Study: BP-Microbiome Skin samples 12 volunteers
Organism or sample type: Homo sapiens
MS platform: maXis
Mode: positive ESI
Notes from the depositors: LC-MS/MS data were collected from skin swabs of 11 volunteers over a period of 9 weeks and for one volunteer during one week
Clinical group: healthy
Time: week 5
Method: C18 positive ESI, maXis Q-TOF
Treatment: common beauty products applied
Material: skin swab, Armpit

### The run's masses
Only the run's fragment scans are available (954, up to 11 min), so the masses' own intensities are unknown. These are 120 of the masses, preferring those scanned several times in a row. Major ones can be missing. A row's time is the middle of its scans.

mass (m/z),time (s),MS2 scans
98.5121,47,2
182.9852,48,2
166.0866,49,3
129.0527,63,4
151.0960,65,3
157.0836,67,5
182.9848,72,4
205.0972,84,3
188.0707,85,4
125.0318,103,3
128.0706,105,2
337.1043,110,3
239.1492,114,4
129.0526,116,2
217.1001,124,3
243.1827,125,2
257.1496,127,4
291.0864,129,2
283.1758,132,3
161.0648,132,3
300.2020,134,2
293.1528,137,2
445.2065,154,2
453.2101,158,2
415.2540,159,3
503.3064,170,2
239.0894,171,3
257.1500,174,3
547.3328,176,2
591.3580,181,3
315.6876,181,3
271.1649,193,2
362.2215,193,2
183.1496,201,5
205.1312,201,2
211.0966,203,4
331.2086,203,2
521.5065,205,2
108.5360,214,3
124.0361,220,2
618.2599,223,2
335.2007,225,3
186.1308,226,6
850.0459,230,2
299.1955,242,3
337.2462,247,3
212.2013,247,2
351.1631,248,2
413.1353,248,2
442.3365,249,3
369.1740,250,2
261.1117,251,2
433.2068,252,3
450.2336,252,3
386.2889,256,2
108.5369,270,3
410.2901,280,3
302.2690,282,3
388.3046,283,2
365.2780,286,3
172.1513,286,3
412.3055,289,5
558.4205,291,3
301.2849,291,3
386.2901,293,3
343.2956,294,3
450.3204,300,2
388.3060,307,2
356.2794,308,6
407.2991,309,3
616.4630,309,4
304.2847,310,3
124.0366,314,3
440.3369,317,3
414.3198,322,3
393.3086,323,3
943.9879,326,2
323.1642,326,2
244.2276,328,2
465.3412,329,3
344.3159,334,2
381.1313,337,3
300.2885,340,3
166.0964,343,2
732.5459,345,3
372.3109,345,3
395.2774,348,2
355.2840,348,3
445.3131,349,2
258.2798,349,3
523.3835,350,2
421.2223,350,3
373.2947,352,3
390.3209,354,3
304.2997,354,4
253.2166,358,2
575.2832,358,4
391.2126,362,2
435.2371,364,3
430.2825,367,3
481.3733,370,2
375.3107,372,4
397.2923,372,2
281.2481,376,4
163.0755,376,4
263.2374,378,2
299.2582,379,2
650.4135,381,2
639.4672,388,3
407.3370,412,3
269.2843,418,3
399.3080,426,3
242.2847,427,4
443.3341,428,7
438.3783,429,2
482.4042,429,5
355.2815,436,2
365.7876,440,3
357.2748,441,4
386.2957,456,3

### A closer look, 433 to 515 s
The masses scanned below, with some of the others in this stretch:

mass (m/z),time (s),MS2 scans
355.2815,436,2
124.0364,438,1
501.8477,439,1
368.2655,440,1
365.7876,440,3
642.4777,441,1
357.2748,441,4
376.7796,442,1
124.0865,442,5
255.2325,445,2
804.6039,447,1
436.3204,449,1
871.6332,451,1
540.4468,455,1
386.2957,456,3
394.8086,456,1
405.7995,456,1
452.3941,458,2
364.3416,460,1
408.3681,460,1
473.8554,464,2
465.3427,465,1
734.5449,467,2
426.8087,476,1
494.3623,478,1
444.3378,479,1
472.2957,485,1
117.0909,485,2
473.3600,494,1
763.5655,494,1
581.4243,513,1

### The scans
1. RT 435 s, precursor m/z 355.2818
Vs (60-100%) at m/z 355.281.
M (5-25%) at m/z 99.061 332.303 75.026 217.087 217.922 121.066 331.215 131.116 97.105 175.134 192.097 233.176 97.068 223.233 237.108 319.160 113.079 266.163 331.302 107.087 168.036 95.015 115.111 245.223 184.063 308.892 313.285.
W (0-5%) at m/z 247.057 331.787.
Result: Tentative composition C21H39O4+. A better scan would help confirm this.

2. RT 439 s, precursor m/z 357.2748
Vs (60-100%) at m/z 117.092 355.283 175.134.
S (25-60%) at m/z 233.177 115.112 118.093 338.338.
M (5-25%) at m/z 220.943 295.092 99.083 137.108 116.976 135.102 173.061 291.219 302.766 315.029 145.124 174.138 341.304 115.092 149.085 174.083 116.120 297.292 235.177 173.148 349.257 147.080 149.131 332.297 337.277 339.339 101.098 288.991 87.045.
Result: By mass alone: 137.108 C8H13N2+, 135.102 C6H15O3+, 117.092 C6H13O2+, 87.045 C4H7O2+.

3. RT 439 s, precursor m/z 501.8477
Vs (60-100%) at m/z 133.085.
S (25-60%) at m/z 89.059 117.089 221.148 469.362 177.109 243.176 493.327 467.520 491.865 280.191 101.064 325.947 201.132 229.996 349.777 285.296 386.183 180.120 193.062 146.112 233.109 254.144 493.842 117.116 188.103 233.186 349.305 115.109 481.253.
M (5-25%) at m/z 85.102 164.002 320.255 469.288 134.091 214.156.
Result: By mass alone: 89.059 C4H9O2+, 85.102 C6H13+.

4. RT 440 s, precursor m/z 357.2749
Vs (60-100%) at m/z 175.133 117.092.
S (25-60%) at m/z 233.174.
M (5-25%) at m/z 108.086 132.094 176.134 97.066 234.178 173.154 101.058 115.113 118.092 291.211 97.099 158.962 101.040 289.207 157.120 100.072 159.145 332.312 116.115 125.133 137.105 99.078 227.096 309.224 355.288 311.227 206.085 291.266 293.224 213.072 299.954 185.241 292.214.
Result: Formula candidates: C19H37N2O4+, score 0.27. By mass alone: 125.133 C9H17+, 117.092 C6H13O2+, 115.113 C7H15O+, 97.066 C6H9O+.

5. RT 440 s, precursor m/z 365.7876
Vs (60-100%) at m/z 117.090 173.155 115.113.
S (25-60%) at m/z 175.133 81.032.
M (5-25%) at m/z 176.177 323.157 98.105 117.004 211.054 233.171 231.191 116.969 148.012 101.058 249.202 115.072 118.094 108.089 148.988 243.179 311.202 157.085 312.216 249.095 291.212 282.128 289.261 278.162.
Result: By mass alone: 115.113 C7H15O+.

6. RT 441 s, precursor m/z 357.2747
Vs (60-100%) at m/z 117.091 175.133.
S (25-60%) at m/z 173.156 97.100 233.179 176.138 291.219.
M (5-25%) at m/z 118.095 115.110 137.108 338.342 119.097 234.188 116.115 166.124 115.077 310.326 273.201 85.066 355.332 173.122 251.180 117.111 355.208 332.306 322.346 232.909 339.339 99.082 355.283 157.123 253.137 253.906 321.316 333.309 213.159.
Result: By mass alone: 166.124 C10H16NO+, 137.108 C8H13N2+, 115.077 C6H11O2+, 97.100 C7H13+, 85.066 C5H9O+.

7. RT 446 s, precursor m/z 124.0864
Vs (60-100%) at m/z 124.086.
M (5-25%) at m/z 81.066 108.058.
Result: Tentative composition C6H10N3+. A better scan would help confirm this.

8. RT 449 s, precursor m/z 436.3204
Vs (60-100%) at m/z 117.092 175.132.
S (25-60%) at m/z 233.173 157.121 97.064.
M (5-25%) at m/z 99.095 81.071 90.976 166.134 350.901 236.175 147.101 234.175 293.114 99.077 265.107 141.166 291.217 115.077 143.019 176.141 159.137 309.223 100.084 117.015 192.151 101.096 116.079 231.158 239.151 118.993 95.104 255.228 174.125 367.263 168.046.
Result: By mass alone: 115.077 C6H11O2+, 81.071 C6H9+.

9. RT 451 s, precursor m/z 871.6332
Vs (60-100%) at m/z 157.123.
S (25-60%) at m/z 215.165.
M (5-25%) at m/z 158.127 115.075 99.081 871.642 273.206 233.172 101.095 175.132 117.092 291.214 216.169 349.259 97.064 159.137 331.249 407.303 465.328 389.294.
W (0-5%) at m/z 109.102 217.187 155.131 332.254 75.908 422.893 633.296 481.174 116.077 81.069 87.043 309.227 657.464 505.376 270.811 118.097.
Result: Tentative composition C45H91O15+.
Annotated peaks: 81.069 = C6H9+ | 87.043 = C4H7O2+ | 97.064 = C6H9O+ | 99.081 = C6H11O+ | 101.095 = C6H13O+ | 109.102 = C8H13+ | 115.075 = C6H11O2+ | 117.092 = C6H13O2+ | 157.123 = C9H17O2+ | 159.137 = C9H19O2+ | 175.132 = C9H19O3+ | 215.165 = C12H23O3+ | 273.206 = C15H29O4+ | 291.214 = C15H31O5+ | 309.227 = C15H33O6+ | 331.249 = C18H35O5+ | 349.259 = C18H37O6+ | 407.303 = C21H43O7+ | 505.376 = C27H53O8+ | 871.642 = C45H91O15+ precursor
Chance of each structure for C45H90O15 [M+H]+: C=CCOCC(C)OCC(C)OCC(C)OCC(C)OCC(C)OCC(C)OCC(C)OCC(C)OCC(C)OCC(C)OCC(C)OCC(C)OCC(C)OCC(C)O (in silico) 0.06 | C=CCOC(C)COC(C)COC(C)COC(C)COC(C)COC(C)COC(C)COC(C)COC(C)COC(C)COC(C)COC(C)COC(C)COC(C)CO (in silico) 0.04 | not listed 0.90

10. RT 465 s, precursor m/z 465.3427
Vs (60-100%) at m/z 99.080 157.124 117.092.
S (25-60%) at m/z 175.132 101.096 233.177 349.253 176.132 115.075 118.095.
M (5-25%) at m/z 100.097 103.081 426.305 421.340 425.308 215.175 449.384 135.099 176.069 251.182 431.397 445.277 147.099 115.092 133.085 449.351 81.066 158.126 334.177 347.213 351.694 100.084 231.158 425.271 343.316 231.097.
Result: Tentatively PPG (8), CC(O)COC(C)COC(C)COC(C)COC(C)COC(C)COC(C)COC(C)CO (C24H50O9, [M+H-H2O]+).
Annotated peaks: 99.080 = C6H11O+ | 101.096 = C6H13O+ | 115.075 = C6H11O2+ | 117.092 = C6H13O2+ | 133.085 = C6H13O3+ | 157.124 = C9H17O2+ | 175.132 = C9H19O3+ | 231.158 = C12H23O4+ | 233.177 = C12H25O4+ | 425.308 = C21H45O8+ (loss of C3H4)
Chance of each structure for C24H50O9 [M+H-H2O]+: PPG (8), CC(O)COC(C)COC(C)COC(C)COC(C)COC(C)COC(C)COC(C)CO 0.53 | not listed 0.47

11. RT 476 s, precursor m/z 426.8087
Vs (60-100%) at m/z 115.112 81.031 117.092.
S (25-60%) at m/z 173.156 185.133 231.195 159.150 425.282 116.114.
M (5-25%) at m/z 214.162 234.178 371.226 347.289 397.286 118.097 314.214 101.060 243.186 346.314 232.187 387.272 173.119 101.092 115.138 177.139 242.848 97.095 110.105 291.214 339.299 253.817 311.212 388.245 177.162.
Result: By mass alone: 159.150 C8H19N2O+, 117.092 C6H13O2+.

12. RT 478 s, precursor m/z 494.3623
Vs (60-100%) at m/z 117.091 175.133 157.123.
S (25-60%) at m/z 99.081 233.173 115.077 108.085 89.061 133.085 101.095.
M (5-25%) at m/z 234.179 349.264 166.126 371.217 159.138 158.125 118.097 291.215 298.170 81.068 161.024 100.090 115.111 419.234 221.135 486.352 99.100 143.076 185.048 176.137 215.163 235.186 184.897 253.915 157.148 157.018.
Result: Formula candidates: C25H53NO6P+, score 0.24. By mass alone: 157.123 C9H17O2+, 118.097 C4H12N3O+.

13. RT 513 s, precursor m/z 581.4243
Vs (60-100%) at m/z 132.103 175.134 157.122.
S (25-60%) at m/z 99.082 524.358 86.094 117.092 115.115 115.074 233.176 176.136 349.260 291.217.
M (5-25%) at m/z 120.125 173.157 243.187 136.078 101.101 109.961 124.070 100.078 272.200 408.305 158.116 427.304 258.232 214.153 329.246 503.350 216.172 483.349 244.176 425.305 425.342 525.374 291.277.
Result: By mass alone: 117.092 C6H13O2+.

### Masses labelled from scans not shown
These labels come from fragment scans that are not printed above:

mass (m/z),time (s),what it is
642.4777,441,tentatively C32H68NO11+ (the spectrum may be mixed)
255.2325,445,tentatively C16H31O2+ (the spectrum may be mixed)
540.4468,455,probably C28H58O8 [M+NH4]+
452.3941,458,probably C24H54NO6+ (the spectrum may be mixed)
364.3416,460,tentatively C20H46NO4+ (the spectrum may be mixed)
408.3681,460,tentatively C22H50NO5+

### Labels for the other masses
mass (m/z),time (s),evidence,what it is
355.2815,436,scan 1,tentatively C21H39O4+
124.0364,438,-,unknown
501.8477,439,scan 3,unknown
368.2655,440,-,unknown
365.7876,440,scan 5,unknown
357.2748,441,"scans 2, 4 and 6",unknown
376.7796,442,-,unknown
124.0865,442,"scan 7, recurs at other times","tentatively C6H10N3+ (perhaps background, or a peak's tail)"
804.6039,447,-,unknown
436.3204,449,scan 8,unknown
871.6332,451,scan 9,tentatively C45H91O15+
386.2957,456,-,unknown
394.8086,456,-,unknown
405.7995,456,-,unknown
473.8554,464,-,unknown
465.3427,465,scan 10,"tentatively PPG (8), C24H50O9 [M+H-H2O]+, usually a lab contaminant"
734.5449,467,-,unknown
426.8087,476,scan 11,unknown
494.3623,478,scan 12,unknown
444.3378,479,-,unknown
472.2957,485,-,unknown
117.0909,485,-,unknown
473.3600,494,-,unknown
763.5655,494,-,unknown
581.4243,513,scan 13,unknown